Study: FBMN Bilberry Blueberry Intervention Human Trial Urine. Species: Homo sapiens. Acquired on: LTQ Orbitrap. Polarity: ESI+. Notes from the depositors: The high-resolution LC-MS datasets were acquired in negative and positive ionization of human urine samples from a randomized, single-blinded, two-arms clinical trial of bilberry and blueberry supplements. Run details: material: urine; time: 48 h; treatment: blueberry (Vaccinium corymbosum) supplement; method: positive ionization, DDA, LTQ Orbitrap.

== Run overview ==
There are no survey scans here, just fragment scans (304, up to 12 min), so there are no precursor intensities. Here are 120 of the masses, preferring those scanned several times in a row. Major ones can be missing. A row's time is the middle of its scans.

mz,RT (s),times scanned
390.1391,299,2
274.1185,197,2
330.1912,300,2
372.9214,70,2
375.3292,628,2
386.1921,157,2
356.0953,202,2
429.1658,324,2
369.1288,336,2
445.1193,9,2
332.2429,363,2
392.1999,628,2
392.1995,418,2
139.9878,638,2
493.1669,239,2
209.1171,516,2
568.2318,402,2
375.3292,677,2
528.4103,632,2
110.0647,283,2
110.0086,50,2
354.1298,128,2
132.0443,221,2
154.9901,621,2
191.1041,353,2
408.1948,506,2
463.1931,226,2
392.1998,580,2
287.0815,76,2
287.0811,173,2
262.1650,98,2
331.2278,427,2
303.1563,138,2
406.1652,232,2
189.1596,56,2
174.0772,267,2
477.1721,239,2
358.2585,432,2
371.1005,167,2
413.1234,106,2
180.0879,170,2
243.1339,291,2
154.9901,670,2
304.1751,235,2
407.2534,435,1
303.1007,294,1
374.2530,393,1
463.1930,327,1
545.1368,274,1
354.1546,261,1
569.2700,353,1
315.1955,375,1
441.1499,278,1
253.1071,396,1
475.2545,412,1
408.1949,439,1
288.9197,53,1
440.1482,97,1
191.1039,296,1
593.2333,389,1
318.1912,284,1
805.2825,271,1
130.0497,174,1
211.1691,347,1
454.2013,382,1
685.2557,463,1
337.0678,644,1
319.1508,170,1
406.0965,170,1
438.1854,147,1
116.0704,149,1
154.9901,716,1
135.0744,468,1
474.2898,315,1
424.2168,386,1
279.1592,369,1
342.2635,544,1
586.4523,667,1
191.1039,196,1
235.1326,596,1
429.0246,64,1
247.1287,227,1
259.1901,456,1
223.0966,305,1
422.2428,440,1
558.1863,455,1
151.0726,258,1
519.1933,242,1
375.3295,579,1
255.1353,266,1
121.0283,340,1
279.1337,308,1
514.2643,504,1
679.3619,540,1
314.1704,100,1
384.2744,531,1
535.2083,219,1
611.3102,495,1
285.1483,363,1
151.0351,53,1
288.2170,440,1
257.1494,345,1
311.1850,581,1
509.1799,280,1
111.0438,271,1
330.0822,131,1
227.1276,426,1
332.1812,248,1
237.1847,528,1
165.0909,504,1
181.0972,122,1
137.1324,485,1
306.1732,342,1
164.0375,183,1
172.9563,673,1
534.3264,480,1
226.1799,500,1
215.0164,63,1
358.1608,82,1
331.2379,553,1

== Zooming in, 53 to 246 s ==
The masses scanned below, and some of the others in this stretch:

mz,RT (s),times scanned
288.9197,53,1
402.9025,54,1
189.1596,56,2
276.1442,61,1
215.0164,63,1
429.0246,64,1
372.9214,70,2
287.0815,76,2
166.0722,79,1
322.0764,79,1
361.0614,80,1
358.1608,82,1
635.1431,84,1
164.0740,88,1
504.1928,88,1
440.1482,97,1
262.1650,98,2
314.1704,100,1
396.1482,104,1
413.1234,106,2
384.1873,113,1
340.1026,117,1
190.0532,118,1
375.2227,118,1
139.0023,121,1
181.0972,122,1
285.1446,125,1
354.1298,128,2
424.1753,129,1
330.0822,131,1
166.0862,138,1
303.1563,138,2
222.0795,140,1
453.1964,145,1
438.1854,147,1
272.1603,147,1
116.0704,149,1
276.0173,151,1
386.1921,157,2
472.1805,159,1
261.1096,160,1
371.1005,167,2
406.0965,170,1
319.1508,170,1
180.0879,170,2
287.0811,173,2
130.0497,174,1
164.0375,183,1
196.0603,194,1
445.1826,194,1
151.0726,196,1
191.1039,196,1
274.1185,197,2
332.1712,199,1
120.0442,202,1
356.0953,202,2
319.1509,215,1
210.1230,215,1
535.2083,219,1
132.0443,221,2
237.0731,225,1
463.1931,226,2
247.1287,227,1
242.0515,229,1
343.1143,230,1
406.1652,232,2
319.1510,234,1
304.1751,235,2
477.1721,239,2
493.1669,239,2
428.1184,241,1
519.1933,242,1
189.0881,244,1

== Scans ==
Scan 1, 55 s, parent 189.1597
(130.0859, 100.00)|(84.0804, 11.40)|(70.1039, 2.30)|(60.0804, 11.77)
Composition C9H21N2O2+; not identified further.
Assigned peaks:
- 60.0804 = C3H10N+
- 84.0804 = C5H10N+
- 130.0859 = C6H12NO2+ (C3H9N lost)

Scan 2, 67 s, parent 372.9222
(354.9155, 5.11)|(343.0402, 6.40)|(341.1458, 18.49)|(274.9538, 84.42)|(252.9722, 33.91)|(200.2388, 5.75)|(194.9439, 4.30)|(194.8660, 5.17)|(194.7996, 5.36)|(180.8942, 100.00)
Likely inorganic or metal-containing ion.

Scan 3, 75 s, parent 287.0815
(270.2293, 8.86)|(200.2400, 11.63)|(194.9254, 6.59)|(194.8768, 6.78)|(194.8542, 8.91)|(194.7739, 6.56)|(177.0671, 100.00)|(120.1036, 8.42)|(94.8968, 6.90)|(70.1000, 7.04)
Tentative composition C9H21O6P2+. This scan alone may not settle the call.
Possible structures for C9H20O6P2 [M+H]+ (probability):
- CCC1(COP(C)(=O)OC)COP(C)(=O)OC1, p=0.29
- other, p=0.71
Assigned peaks:
- 177.0671 = C7H14O3P+

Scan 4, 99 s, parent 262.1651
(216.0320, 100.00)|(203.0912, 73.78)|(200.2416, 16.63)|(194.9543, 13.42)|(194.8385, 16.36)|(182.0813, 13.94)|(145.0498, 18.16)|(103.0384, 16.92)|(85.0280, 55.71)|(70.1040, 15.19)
Composition C12H24NO5+; not identified further. This scan alone may not settle the call. Much of the strong signal is not assigned to this ion.

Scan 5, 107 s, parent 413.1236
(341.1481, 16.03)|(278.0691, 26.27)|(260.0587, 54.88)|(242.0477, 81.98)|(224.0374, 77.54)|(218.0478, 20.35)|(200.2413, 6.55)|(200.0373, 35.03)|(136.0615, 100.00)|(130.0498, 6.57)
C15H21N6O6S+; most likely C15H20N6O6S as [M+H]+. No structure assigned. Class: 5'-deoxyribonucleosides.
Possible structures for C15H20N6O6S [M+H]+ (probability):
- CC(=O)NC(CSCC1OC(n2cnc3c(N)ncnc32)C(O)C1O)C(=O)O (in silico), p=0.19
- other, p=0.81
Assigned peaks:
- 130.0498 = C5H8NO3+
- 136.0615 = C5H6N5+
- 200.0373 = C8H10NO3S+
- 218.0478 = C8H12NO4S+
- 224.0374 = C10H10NO3S+
- 242.0477 = C10H12NO4S+

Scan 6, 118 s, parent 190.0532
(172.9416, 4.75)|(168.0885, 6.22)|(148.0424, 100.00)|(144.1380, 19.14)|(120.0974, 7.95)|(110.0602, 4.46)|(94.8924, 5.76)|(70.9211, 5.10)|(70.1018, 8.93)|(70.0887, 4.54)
Precursor loses C2H2O to 148.0424. Tentative formulas, best first: C7H12NO3S+ 0.11. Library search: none.

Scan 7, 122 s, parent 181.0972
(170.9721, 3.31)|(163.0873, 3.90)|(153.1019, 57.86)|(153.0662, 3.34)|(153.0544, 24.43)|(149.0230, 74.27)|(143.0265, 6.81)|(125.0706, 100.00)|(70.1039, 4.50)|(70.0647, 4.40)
Composition C9H13N2O2+; not identified further.
Assigned peaks:
- 70.0647 = C4H8N+
- 125.0706 = C6H9N2O+ (C3H4O lost)
- 153.1019 = C8H13N2O+ (CO lost)

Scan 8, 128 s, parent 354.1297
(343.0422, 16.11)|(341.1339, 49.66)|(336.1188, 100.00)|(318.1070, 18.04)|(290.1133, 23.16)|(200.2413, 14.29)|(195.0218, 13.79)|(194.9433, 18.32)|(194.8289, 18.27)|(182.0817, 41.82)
Tentative composition C15H20N3O7+. This scan alone may not settle the call.

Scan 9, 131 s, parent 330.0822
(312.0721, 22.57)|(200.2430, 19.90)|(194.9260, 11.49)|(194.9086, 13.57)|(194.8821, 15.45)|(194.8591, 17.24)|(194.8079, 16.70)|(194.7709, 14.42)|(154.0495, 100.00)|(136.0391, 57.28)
Tentative composition C13H16NO9+.
Assigned peaks:
- 136.0391 = C7H6NO2+
- 154.0495 = C7H8NO3+

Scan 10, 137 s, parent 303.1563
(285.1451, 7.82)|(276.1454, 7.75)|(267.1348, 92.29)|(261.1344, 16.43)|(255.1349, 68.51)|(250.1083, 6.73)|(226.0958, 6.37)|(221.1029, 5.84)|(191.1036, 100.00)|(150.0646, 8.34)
C14H19N6O2+; most likely C14H18N6O2 as [M+H]+. No structure assigned.
Possible structures for C14H18N6O2 [M+H]+ (probability):
- Nc1nc(NC2CC2)c2ncn(C=C3CC3(CO)CO)c2n1, p=0.31
- C=CCNc1nc(N)nc2c1ncn2C=C1CC1(CO)CO, p=0.05
- other, p=0.64
Assigned peaks:
- 191.1036 = C8H11N6+
- 221.1029 = C10H13N4O2+ (C4H6N2 lost)
- 250.1083 = C14H12N5+ (2 H2O + NH3 lost)
- 255.1349 = C13H15N6+ (CH4O2 lost)
- 261.1344 = C13H17N4O2+ (CH2N2 lost)
- 267.1348 = C14H15N6+ (2 H2O lost)
- 276.1454 = C13H18N5O2+ (HCN lost)
- 285.1451 = C14H17N6O+ (H2O lost)

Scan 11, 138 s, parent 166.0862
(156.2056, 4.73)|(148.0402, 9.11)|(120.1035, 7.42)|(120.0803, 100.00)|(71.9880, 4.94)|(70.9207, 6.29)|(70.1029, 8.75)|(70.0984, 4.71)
C9H12NO2+; most likely C9H11NO2 as [M+H]+. No structure assigned.
Possible structures for C9H11NO2 [M+H]+ (probability):
- Phenylalanine, NC(Cc1ccccc1)C(=O)O, p=0.45
- other, p=0.55
Assigned peaks:
- 120.0803 = C8H10N+ (CH2O2 lost)

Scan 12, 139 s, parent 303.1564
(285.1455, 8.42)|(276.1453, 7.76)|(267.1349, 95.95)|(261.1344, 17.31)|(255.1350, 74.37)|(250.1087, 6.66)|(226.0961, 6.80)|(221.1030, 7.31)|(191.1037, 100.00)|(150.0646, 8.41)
C14H19N6O2+; most likely C14H18N6O2 as [M+H]+. No structure assigned.
Possible structures for C14H18N6O2 [M+H]+ (probability):
- Nc1nc(NC2CC2)c2ncn(C=C3CC3(CO)CO)c2n1, p=0.31
- C=CCNc1nc(N)nc2c1ncn2C=C1CC1(CO)CO, p=0.05
- other, p=0.64
Assigned peaks:
- 191.1037 = C8H11N6+
- 221.1030 = C10H13N4O2+ (C4H6N2 lost)
- 226.0961 = C13H12N3O+ (CH7N3O lost)
- 250.1087 = C14H12N5+ (2 H2O + NH3 lost)
- 255.1350 = C13H15N6+ (CH4O2 lost)
- 261.1344 = C13H17N4O2+ (CH2N2 lost)
- 267.1349 = C14H15N6+ (2 H2O lost)
- 276.1453 = C13H18N5O2+ (HCN lost)
- 285.1455 = C14H17N6O+ (H2O lost)

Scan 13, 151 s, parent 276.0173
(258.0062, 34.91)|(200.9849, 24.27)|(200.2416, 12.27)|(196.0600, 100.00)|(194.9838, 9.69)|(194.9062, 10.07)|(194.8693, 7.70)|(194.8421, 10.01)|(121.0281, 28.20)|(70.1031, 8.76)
Composition C9H10NO7S+; not identified further.
Possible structures for C9H9NO7S [M+H]+ (probability):
- 4-Hydroxyhippuric acid sulfate, O=C(O)CNC(=O)c1cccc(OS(=O)(=O)O)c1, p=0.47
- O=C(O)CNC(=O)c1ccccc1OS(=O)(=O)O (in silico), p=0.05
- other, p=0.48
Assigned peaks:
- 121.0281 = C7H5O2+
- 196.0600 = C9H10NO4+ (SO3 lost)
- 200.9849 = C7H5O5S+ (C2H5NO2 lost)
- 258.0062 = C9H8NO6S+ (H2O lost)

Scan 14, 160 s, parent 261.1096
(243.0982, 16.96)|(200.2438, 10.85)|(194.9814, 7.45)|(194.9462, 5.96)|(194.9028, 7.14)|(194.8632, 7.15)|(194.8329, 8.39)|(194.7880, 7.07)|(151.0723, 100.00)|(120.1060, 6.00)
Tentative composition C13H18NaO4+.
Assigned peaks:
- 151.0723 = C7H12NaO2+
- 243.0982 = C13H16NaO3+ (H2O lost)

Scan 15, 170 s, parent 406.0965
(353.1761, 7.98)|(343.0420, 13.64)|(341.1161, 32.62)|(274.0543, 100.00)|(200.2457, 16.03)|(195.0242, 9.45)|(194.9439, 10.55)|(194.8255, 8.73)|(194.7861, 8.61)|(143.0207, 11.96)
Tentatively S-N6-succinyladenosine, O=C(O)CC(Nc1ncnc2c1ncn2C1OC(CO)C(O)C1O)C(=O)O or a related isomer (C14H17N5O8, [M+Na]+).
Possible structures for C14H17N5O8 [M+Na]+ (probability):
- S-N6-succinyladenosine, O=C(O)CC(Nc1ncnc2c1ncn2C1OC(CO)C(O)C1O)C(=O)O, p=0.48
- other, p=0.52
Assigned peaks:
- 143.0207 = C6H4N2NaO+
- 195.0242 = C4H7N2O7+
- 274.0543 = C9H9N5NaO4+

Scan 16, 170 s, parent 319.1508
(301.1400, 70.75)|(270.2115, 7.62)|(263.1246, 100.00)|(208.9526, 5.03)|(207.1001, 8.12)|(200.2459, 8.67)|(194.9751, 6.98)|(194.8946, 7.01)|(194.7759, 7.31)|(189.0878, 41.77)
Precursor loses H2O to 301.1400. No confident formula. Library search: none.

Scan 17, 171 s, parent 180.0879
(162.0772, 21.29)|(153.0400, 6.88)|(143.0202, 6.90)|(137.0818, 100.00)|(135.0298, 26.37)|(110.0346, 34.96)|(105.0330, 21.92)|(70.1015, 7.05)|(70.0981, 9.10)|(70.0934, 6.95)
[M+H]+ of C7H9N5O; best candidate, uncertain: CN(C)c1nc2nc[nH]c2c(=O)[nH]1.
Possible structures for C7H9N5O [M+H]+ (probability):
- CN(C)c1nc2nc[nH]c2c(=O)[nH]1, p=0.61
- 6-(dimethylamino)-3,7-dihydropurin-2-one, CN(C)c1nc(=O)[nH]c2nc[nH]c12, p=0.04
- other, p=0.35
Assigned peaks:
- 110.0346 = C4H4N3O+ (C3H6N2 lost)
- 135.0298 = C5H3N4O+ (C2H7N lost)
- 137.0818 = C6H9N4+ (HNCO lost)
- 162.0772 = C7H8N5+ (H2O lost)

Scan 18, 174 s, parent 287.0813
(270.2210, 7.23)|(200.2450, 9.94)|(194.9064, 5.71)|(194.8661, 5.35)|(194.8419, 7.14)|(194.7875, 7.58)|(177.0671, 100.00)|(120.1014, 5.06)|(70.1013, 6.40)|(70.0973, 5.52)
Tentative composition C9H21O6P2+. This scan alone may not settle the call.
Possible structures for C9H20O6P2 [M+H]+ (probability):
- CCC1(COP(C)(=O)OC)COP(C)(=O)OC1, p=0.24
- other, p=0.76
Assigned peaks:
- 177.0671 = C7H14O3P+

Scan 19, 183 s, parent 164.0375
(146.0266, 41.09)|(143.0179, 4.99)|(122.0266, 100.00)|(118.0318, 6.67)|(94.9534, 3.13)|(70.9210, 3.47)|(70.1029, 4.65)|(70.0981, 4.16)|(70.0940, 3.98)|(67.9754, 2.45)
Tentatively N-acetyl-l-cysteine, CC(=O)NC(CS)C(=O)O or a related isomer (C5H9NO3S, [M+H]+).
Possible structures for C5H9NO3S [M+H]+ (probability):
- N-acetyl-l-cysteine, CC(=O)NC(CS)C(=O)O, p=0.37
- other, p=0.63
Assigned peaks:
- 118.0318 = C4H8NOS+ (CH2O2 lost)
- 122.0266 = C3H8NO2S+ (C2H2O lost)
- 146.0266 = C5H8NO2S+ (H2O lost)

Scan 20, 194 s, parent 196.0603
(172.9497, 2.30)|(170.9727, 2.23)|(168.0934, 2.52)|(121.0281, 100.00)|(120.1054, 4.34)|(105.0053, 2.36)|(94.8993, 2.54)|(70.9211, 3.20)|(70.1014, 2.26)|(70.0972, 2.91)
Composition C9H10NO4+; not identified further.
Assigned peaks:
- 121.0281 = C7H5O2+ (C2H5NO2 lost)

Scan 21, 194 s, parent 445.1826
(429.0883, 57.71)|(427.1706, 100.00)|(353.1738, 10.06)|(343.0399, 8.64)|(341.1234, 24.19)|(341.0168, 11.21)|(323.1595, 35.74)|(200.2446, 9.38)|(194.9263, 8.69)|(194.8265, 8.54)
Tentative composition C22H30NaO8+.
Assigned peaks:
- 341.1234 = C16H21O8+
- 353.1738 = C22H25O4+
- 427.1706 = C22H28NaO7+ (H2O lost)

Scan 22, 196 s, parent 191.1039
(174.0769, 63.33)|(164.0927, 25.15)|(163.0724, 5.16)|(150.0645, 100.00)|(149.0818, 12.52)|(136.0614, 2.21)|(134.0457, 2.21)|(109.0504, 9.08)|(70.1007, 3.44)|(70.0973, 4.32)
C8H11N6+; most likely C8H10N6 as [M+H]+. No structure assigned.
Assigned peaks:
- 109.0504 = C4H5N4+ (C4H6N2 lost)
- 149.0818 = C7H9N4+ (CH2N2 lost)
- 163.0724 = C6H7N6+ (C2H4 lost)
- 164.0927 = C7H10N5+ (HCN lost)
- 174.0769 = C8H8N5+ (NH3 lost)

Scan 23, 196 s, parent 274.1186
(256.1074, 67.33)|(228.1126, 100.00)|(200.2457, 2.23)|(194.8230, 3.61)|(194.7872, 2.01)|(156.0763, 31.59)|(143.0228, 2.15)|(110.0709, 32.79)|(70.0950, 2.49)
Tentatively O=C(Cc1ccccc1)NC(Cc1cnc[nH]1)C(=O)O or a related isomer (C14H15N3O3, [M+H]+). Class: Carboxylic acids and derivatives.
Possible structures for C14H15N3O3 [M+H]+ (probability):
- O=C(Cc1ccccc1)NC(Cc1cnc[nH]1)C(=O)O, p=0.15
- other, p=0.85
Assigned peaks:
- 110.0709 = C5H8N3+
- 156.0763 = C6H10N3O2+
- 228.1126 = C13H14N3O+ (CH2O2 lost)
- 256.1074 = C14H14N3O2+ (H2O lost)

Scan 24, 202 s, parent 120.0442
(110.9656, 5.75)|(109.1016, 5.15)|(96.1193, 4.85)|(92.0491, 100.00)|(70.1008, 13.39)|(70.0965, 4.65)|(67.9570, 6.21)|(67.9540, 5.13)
C7H6NO+; most likely C7H5NO as [M+H]+. No structure assigned.
Possible structures for C7H5NO [M+H]+ (probability):
- 2-Hydroxybenzonitrile, N#Cc1ccccc1O, p=0.26
- Anthranil, c1ccc2nocc2c1, p=0.08
- Benzisoxazole, c1ccc2oncc2c1, p=0.05
- other, p=0.61
Assigned peaks:
- 92.0491 = C6H6N+ (CO lost)

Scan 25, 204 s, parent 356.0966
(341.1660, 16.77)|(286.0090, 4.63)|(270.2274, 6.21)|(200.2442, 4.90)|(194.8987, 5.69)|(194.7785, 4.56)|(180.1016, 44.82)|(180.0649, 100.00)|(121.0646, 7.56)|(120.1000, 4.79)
Precursor loses C6H8O6 to 180.0649. Tentative formulas, best first: C15H18NO9+ 0.52. Under C15H18NO9+: fragment formulas: 180.1016 C10H14NO2+, 180.0649 C9H10NO3+, 121.0646 C8H9O+. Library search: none.

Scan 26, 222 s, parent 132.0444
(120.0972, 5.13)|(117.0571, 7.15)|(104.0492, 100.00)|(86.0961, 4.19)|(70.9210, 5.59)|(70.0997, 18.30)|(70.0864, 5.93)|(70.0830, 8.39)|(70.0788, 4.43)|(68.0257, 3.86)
Composition C8H6NO+; not identified further.
Assigned peaks:
- 104.0492 = C7H6N+ (CO lost)

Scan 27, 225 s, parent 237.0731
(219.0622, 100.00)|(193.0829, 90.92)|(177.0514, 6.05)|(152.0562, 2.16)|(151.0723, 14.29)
Precursor loses H2O to 219.0622, CO2 to 193.0829, C3H2O3 to 151.0723. Tentative formulas, best first: C10H14NaO5+ 0.20. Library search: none.

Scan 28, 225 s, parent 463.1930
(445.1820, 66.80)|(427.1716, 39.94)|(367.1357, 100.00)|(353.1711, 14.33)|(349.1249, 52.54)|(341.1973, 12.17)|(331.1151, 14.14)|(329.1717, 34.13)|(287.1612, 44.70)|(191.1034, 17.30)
Precursor loses H2O to 445.1820, 2 H2O to 427.1716, C6H8O6 to 287.1612. Tentative formulas, best first: C22H32NaO9+ 0.41. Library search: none.

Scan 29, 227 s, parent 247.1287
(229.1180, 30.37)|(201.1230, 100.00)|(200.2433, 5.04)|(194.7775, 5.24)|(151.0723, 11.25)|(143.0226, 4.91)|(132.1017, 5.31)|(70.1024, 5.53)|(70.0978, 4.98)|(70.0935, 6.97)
C10H19N2O5+; most likely C10H18N2O5 as [M+H]+. No structure assigned.
Assigned peaks:
- 132.1017 = C6H14NO2+
- 201.1230 = C9H17N2O3+ (CH2O2 lost)
- 229.1180 = C10H17N2O4+ (H2O lost)

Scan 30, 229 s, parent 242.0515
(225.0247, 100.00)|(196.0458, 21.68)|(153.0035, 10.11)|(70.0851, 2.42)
Ion C7H8N5O5+; neutral C7H7N5O5, RDBE 7; structure open.
Assigned peaks:
- 153.0035 = C4HN4O3+ (C3H7NO2 lost)
- 196.0458 = C6H6N5O3+ (CH2O2 lost)
- 225.0247 = C7H5N4O5+ (NH3 lost)

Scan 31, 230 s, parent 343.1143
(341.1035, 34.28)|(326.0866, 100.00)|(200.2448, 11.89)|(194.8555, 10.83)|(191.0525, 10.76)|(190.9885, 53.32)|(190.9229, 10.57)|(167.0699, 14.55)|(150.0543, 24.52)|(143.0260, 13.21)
Tentative composition C14H19N2O8+. This scan alone may not settle the call.

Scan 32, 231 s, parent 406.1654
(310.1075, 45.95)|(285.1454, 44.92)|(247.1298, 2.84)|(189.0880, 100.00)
No confident formula. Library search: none.

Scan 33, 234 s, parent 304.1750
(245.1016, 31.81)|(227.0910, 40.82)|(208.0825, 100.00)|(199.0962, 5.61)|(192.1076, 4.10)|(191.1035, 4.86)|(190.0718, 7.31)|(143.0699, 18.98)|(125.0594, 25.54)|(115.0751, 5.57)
Composition C14H26NO6+; not identified further. This scan alone may not settle the call.
Assigned peaks:
- 115.0751 = C6H11O2+
- 125.0594 = C7H9O2+
- 143.0699 = C7H11O3+
- 199.0962 = C10H15O4+
- 227.0910 = C11H15O5+
- 245.1016 = C11H17O6+ (C3H9N lost)

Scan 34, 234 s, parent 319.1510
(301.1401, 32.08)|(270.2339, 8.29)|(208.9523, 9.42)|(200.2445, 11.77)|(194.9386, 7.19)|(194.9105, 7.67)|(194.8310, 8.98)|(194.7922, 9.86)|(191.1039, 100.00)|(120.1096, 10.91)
Precursor loses H2O to 301.1401. No confident formula. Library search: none.

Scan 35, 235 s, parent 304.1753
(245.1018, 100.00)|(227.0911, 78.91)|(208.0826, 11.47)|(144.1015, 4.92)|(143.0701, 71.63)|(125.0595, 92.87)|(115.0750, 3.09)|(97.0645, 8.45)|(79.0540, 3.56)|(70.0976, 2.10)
Composition C14H26NO6+; not identified further.
Assigned peaks:
- 97.0645 = C6H9O+
- 125.0595 = C7H9O2+
- 143.0701 = C7H11O3+
- 144.1015 = C7H14NO2+
- 227.0911 = C11H15O5+
- 245.1018 = C11H17O6+ (C3H9N lost)

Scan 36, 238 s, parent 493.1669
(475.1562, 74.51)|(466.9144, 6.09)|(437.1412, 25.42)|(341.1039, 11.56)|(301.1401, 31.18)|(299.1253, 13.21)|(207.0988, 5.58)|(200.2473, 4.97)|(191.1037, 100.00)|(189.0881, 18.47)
Precursor loses H2O to 475.1562. No confident formula. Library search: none.

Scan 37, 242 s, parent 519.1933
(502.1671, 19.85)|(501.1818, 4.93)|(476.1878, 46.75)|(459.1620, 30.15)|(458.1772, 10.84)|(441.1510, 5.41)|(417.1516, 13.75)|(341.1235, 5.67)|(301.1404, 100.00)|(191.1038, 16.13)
Precursor loses NH3 to 502.1671, HNCO to 476.1878. Tentative formulas, best first: C23H32N2NaO10+ 0.38. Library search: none.

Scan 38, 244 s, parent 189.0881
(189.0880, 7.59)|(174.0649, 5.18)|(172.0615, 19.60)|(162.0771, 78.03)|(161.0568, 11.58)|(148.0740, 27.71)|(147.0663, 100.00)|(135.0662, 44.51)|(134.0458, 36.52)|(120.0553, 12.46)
C8H9N6+; most likely C8H8N6 as [M+H]+. No structure assigned.
Possible structures for C8H8N6 [M+H]+ (probability):
- Cc1cn2c(N)nc3nc[nH]c3c2n1 (in silico), p=0.23
- other, p=0.77
Assigned peaks:
- 120.0553 = C6H6N3+ (C2H3N3 lost)
- 134.0458 = C5H4N5+ (C3H5N lost)
- 135.0662 = C6H7N4+ (C2H2N2 lost)
- 147.0663 = C7H7N4+ (CH2N2 lost)
- 148.0740 = C7H8N4+•
- 161.0568 = C6H5N6+ (C2H4 lost)
- 162.0771 = C7H8N5+ (HCN lost)
- 172.0615 = C8H6N5+ (NH3 lost)
- 189.0880 = C8H9N6+ precursor

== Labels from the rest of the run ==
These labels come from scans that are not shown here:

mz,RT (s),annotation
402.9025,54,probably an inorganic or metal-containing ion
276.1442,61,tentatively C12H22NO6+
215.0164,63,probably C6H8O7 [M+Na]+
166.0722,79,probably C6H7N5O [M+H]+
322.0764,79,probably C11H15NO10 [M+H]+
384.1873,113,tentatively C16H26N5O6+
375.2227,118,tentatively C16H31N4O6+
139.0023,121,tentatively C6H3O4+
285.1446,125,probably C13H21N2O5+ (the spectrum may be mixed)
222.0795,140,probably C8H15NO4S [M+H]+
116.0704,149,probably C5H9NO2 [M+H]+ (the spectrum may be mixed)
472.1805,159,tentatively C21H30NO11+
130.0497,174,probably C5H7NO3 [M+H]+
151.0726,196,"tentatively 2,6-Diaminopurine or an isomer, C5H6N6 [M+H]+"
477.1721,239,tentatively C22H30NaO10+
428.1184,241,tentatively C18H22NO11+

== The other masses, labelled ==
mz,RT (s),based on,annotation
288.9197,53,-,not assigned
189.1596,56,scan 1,C9H21N2O2+
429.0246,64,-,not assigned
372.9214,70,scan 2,probably an inorganic or metal-containing ion
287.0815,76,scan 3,tentatively C9H21O6P2+
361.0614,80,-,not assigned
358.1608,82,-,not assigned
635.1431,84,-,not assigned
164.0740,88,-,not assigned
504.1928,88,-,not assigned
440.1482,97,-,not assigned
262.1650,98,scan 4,probably C12H24NO5+ (the spectrum may be mixed)
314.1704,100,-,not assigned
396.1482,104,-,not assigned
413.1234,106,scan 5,probably C15H20N6O6S [M+H]+
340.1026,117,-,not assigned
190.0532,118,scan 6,not assigned
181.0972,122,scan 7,C9H13N2O2+
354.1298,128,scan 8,tentatively C15H20N3O7+
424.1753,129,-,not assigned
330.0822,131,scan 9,tentatively C13H16NO9+
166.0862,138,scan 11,probably C9H11NO2 [M+H]+
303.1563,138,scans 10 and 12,probably C14H18N6O2 [M+H]+
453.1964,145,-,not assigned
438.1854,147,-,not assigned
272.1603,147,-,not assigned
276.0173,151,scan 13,C9H10NO7S+
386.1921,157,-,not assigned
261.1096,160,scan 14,tentatively C13H18NaO4+
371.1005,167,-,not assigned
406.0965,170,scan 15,"tentatively S-N6-succinyladenosine or an isomer, C14H17N5O8 [M+Na]+"
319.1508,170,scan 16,not assigned
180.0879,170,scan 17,"tentatively CN(C)c1nc2nc[nH]c2c(=O)[nH]1, C7H9N5O [M+H]+"
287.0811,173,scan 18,tentatively C9H21O6P2+
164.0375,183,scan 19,"tentatively N-acetyl-l-cysteine or an isomer, C5H9NO3S [M+H]+"
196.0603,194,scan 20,C9H10NO4+
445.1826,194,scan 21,tentatively C22H30NaO8+
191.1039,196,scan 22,probably C8H10N6 [M+H]+
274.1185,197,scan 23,"tentatively O=C(Cc1ccccc1)NC(Cc1cnc[nH]1)C(=O)O or an isomer, C14H15N3O3 [M+H]+"
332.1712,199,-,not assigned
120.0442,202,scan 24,probably C7H5NO [M+H]+
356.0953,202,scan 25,not assigned
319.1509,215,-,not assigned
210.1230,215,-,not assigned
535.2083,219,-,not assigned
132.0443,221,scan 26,C8H6NO+
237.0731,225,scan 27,not assigned
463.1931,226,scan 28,not assigned
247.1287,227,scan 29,probably C10H18N2O5 [M+H]+
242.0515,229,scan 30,C7H8N5O5+
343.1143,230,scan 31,tentatively C14H19N2O8+
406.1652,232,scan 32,not assigned
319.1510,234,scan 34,not assigned
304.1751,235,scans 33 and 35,probably C14H26NO6+
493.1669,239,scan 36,not assigned
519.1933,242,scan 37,not assigned
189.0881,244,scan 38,probably C8H8N6 [M+H]+